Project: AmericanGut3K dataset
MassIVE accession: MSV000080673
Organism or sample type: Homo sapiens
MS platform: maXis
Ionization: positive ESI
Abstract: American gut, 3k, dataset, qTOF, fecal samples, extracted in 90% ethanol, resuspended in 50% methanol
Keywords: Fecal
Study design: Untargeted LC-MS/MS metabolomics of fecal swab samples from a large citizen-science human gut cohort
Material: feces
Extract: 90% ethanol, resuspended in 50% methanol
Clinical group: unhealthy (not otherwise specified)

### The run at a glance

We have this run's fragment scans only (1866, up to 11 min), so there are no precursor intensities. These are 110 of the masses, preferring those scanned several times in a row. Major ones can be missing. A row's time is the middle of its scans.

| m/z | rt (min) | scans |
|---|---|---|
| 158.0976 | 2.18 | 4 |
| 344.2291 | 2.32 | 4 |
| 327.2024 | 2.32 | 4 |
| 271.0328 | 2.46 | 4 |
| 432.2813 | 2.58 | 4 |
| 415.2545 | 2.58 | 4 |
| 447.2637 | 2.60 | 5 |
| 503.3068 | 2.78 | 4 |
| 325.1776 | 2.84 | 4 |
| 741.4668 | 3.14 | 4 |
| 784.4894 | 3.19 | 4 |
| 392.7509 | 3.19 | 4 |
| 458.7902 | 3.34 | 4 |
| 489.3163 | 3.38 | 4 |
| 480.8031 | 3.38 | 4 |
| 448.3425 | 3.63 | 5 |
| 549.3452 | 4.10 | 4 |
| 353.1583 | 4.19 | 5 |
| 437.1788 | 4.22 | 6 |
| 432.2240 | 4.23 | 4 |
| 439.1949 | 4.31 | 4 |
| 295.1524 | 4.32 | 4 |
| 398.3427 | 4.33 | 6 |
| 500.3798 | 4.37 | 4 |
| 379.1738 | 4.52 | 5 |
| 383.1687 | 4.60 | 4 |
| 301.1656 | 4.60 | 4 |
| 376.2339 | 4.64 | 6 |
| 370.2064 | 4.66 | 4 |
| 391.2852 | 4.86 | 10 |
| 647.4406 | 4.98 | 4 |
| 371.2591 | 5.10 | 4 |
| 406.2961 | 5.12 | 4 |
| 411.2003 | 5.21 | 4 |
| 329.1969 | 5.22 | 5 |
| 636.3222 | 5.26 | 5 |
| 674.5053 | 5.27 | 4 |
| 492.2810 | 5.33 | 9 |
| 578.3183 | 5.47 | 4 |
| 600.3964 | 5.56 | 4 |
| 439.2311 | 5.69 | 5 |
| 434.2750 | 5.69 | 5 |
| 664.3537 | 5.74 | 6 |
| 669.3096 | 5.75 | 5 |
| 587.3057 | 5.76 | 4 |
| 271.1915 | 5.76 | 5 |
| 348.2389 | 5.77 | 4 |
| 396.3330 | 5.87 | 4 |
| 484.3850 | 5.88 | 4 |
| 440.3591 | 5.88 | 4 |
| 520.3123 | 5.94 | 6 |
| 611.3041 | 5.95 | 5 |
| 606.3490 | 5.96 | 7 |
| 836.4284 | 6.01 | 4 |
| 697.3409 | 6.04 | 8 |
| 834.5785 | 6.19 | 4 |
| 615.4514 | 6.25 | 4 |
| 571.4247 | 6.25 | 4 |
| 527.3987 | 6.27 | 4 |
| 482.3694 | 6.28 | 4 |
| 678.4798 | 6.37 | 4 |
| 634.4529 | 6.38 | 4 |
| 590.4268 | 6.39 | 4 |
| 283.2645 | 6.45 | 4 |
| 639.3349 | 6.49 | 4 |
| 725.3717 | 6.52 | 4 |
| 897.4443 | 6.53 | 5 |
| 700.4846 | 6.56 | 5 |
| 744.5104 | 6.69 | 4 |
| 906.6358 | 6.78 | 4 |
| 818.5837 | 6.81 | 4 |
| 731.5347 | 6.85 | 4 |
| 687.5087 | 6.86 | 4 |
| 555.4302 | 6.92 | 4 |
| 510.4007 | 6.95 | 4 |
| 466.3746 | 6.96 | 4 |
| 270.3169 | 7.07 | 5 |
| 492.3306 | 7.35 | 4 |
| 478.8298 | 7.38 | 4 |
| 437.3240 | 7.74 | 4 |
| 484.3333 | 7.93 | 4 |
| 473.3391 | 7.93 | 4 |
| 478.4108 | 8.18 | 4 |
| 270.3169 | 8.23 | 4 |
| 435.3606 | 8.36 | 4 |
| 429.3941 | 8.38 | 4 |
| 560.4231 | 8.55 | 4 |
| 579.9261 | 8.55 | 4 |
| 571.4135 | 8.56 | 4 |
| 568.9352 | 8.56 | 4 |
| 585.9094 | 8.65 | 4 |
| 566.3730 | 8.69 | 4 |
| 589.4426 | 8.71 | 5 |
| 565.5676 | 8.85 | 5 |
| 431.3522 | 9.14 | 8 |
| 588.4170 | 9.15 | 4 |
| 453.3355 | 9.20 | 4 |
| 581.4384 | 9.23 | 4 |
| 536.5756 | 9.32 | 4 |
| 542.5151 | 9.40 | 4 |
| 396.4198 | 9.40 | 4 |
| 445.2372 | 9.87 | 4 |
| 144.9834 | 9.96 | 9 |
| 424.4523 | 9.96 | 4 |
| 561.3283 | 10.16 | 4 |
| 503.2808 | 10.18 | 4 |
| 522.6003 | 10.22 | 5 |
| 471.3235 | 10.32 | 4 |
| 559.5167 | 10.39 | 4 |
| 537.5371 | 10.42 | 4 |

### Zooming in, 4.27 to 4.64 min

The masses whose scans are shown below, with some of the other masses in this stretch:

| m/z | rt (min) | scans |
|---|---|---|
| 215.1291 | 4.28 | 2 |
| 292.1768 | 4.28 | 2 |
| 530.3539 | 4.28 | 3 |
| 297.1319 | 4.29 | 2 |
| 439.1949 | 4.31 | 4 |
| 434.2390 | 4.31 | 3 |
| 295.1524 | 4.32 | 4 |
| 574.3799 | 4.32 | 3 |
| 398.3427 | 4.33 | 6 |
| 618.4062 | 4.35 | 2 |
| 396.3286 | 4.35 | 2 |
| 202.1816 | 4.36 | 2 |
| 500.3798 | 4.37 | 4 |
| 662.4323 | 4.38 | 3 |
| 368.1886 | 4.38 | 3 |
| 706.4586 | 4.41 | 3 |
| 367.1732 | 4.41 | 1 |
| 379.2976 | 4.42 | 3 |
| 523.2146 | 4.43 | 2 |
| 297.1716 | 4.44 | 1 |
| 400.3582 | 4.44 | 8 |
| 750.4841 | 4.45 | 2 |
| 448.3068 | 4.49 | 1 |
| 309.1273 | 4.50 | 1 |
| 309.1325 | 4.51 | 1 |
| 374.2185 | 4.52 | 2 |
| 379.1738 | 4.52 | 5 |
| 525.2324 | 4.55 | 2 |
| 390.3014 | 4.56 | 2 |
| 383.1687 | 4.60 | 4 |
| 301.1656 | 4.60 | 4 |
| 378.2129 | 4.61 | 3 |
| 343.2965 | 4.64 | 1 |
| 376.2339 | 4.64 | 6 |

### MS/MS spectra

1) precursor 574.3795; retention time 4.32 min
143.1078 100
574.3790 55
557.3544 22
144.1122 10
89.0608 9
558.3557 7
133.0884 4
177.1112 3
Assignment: Ion formula C26H56NO12+; adduct and structure open. A better scan would help confirm this.

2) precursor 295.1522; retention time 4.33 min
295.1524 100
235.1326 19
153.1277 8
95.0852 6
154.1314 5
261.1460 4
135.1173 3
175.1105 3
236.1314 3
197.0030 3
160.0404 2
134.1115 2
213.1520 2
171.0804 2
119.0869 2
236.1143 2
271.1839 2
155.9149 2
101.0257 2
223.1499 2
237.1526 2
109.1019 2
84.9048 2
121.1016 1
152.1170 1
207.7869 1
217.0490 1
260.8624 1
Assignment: Best ion formula, uncertain: C14H24NaO5+. A better scan would help confirm this. Confidence 0.82.
Assigned peaks: 95.0852 = C7H11+; 109.1019 = C8H13+ (loss of C6H11NaO5); 121.1016 = C9H13+ (loss of C5H11NaO5); 135.1173 = C10H15+ (loss of C4H9NaO5); 153.1277 = C10H17O+ (loss of C4H7NaO4); 171.0804 = C12H11O+; 175.1105 = C12H15O+; 235.1326 = C14H19O3+; 295.1524 = C14H24NaO5+ (precursor)

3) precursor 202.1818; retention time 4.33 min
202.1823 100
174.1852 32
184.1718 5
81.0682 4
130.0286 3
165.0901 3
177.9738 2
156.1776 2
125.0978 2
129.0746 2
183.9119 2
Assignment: Neutral losses: H2O to 184.1718. Small ions: 174.1852 C10H24NO+. No confident formula. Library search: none.

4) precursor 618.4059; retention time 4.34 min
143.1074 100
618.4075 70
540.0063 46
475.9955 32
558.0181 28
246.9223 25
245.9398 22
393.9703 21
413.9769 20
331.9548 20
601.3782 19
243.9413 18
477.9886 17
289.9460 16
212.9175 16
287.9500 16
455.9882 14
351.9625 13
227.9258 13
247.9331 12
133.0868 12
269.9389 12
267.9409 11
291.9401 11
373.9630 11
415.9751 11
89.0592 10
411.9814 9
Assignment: Ion formula C28H60NO13+; adduct and structure open. A better scan would help confirm this. Much of the strong signal is not assigned to this ion.

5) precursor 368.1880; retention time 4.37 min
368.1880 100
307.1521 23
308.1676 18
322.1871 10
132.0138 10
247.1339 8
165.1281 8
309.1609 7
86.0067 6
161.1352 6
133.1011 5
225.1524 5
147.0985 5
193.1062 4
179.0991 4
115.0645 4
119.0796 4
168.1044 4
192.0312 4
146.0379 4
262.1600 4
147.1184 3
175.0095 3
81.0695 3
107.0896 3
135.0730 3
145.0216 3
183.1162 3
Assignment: Ion formula C19H30NO4S+; adduct and structure open. A better scan would help confirm this.

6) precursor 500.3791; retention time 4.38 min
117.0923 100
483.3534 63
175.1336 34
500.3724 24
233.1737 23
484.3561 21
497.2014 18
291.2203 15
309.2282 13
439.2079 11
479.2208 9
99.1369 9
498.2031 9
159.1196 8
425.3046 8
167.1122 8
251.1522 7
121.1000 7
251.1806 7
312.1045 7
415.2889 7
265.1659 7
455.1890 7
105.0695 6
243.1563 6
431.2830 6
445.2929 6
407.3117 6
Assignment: Best ion formula, uncertain: C24H54NO9+.

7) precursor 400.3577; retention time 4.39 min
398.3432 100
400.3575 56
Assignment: Best ion formula, uncertain: C27H46NO+. A better scan would help confirm this.

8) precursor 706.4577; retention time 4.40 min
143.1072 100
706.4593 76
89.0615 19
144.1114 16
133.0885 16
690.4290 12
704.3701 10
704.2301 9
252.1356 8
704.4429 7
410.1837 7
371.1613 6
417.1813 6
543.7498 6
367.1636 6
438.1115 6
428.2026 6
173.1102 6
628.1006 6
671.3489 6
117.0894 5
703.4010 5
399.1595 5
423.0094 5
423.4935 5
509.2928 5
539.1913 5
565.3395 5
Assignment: Best ion formula, uncertain: C32H68NO15+. A better scan would help confirm this. Confidence 0.79.
Assigned peaks: 143.1072 = C8H15O2+; 690.4290 = C31H64NO15+ (loss of CH4); 706.4593 = C32H68NO15+ (precursor)

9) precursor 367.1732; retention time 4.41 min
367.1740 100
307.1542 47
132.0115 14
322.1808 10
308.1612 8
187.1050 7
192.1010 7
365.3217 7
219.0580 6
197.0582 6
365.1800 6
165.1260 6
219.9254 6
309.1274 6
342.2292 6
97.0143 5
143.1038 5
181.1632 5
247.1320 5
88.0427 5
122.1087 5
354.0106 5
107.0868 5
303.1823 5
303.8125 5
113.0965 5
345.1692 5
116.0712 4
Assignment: Best ion formula, uncertain: C17H28NaO7+.

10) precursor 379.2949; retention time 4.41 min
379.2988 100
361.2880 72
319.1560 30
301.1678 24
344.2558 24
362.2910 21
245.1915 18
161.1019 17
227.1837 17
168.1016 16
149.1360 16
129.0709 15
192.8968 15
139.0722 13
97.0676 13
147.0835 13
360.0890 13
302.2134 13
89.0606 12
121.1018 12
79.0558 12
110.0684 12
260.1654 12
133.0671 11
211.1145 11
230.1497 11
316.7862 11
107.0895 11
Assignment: Neutral losses: H2O + NH3 to 344.2558. Small ions: 121.1018 C9H13+. No confident formula. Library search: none.

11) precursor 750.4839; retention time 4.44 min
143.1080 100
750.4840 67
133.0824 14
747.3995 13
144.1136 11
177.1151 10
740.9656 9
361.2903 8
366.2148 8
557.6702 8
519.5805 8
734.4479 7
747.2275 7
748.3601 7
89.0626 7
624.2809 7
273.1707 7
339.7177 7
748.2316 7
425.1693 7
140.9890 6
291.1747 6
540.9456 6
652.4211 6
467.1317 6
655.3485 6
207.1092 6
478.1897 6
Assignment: Best ion formula, uncertain: C34H72NO16+. A better scan would help confirm this.

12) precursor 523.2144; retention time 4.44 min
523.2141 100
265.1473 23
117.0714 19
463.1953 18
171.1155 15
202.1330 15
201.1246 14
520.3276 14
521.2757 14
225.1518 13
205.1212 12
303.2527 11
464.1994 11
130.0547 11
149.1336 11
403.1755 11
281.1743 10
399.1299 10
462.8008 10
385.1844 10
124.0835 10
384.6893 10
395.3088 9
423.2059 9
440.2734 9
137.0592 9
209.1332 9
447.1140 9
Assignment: Best ion formula, uncertain: C24H36NaO11+.

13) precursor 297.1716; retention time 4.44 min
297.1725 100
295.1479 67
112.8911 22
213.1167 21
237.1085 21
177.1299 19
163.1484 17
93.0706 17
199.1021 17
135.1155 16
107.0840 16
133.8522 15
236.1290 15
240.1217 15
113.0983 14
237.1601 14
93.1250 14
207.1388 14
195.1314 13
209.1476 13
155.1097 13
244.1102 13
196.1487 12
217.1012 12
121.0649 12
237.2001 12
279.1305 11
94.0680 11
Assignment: Small ions: 163.1484 C12H19+, 121.0649 C8H9O+, 93.0706 C7H9+. No confident formula. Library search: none.

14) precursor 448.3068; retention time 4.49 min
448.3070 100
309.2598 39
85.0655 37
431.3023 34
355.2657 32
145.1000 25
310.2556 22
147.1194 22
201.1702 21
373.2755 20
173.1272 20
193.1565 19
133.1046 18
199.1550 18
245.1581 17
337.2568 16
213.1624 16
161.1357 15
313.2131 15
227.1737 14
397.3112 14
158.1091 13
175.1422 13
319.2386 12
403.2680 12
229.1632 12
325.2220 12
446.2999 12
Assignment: Best ion formula, uncertain: C26H42NO5+. A better scan would help confirm this.

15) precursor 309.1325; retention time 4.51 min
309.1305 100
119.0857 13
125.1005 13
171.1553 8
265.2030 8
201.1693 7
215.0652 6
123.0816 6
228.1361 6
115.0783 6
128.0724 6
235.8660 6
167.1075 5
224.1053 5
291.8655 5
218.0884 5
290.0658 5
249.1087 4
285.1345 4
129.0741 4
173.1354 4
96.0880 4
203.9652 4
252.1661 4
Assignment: Best ion formula, uncertain: C14H22NaO6+. A better scan would help confirm this.

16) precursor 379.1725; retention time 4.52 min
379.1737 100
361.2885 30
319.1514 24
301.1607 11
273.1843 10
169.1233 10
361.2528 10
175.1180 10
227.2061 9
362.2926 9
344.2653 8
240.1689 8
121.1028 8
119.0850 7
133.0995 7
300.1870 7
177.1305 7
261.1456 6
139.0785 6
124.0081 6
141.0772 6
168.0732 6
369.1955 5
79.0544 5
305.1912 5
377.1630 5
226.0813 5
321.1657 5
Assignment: Best ion formula, uncertain: C18H28NaO7+.

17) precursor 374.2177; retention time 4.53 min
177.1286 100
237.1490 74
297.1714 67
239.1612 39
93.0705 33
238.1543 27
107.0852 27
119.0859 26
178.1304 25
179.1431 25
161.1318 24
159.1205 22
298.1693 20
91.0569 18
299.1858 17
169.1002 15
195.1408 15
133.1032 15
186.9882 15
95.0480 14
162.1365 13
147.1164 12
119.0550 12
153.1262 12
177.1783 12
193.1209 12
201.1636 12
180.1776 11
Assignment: Best ion formula, uncertain: C18H32NO7+. A better scan would help confirm this.

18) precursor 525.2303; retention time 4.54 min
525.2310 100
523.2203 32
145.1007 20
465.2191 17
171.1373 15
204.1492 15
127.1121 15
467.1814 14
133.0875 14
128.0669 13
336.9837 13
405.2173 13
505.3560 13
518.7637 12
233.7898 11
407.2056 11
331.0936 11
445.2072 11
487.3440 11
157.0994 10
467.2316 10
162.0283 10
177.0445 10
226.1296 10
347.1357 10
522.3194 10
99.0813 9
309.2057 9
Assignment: Best ion formula, uncertain: C24H38NaO11+. A better scan would help confirm this.

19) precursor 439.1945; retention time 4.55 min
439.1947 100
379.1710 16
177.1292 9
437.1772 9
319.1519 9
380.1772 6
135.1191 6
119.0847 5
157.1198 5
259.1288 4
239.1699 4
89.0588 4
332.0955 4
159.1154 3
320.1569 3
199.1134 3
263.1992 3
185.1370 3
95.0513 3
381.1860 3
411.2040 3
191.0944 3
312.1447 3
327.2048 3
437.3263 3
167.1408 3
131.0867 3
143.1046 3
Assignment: Best ion formula, uncertain: C20H32NaO9+.

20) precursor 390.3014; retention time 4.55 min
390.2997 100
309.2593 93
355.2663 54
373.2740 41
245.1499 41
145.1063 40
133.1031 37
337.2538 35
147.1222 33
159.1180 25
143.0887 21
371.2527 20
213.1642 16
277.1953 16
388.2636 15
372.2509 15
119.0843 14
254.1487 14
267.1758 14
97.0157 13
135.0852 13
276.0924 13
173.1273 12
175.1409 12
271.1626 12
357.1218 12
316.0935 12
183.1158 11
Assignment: Best ion formula, uncertain: C24H40NO3+.

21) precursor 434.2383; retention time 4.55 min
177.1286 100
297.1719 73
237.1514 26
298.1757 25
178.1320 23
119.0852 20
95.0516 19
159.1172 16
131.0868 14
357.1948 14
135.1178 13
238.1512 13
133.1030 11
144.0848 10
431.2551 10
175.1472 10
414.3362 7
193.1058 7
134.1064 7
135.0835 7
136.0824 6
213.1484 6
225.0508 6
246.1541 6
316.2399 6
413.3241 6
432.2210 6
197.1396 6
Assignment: Best ion formula, uncertain: C20H36NO9+. A better scan would help confirm this.

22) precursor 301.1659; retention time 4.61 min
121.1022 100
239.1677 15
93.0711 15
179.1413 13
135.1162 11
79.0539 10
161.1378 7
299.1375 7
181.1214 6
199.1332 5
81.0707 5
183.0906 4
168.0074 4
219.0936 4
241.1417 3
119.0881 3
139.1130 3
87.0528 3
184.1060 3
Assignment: Ion formula C15H25O6+; adduct and structure open. A better scan would help confirm this.

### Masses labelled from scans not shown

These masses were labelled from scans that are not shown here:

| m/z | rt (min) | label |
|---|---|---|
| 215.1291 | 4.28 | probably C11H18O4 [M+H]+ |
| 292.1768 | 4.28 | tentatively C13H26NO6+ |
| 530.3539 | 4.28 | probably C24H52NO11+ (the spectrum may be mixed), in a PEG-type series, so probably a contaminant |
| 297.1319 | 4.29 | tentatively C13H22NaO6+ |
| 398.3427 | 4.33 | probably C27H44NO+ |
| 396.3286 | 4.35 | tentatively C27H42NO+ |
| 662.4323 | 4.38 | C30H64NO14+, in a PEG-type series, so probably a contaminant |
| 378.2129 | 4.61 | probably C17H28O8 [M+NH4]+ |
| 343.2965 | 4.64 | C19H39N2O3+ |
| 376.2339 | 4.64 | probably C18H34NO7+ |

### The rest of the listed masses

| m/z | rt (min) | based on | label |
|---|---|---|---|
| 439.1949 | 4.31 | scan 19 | tentatively C20H32NaO9+ |
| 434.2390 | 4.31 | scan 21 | tentatively C20H36NO9+ |
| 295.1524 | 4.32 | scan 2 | tentatively C14H24NaO5+ |
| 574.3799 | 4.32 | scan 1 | probably C26H56NO12+, in a PEG-type series, so probably a contaminant |
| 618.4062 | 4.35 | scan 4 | probably C28H60NO13+ (the spectrum may be mixed), in a PEG-type series, so probably a contaminant |
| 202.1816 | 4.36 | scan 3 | unassigned |
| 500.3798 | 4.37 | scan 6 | tentatively C24H54NO9+ |
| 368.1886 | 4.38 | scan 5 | probably C19H30NO4S+ |
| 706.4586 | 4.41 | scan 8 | tentatively C32H68NO15+, in a PEG-type series, so probably a contaminant |
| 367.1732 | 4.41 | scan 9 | tentatively C17H28NaO7+ |
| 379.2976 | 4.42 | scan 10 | unassigned |
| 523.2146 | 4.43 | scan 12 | tentatively C24H36NaO11+ |
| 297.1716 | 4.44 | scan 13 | unassigned |
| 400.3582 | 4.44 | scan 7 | tentatively C27H46NO+ |
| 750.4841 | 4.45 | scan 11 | tentatively C34H72NO16+, in a PEG-type series, so probably a contaminant |
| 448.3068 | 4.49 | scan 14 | tentatively C26H42NO5+ |
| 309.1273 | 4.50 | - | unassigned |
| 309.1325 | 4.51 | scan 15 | tentatively C14H22NaO6+ |
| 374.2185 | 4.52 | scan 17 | tentatively C18H32NO7+ |
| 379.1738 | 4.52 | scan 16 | tentatively C18H28NaO7+ |
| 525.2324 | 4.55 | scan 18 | tentatively C24H38NaO11+ |
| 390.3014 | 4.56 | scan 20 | tentatively C24H40NO3+ |
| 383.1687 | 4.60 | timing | probably [M+Na]+ of the molecule that gives 378.2129 (C17H28O8) |
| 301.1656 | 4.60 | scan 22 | probably C15H25O6+ |

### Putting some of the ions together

- At 4.61 min, 2 masses probably come from one molecule, C17H28O8: 378.2129 [M+NH4]+ and 383.1687 [M+Na]+.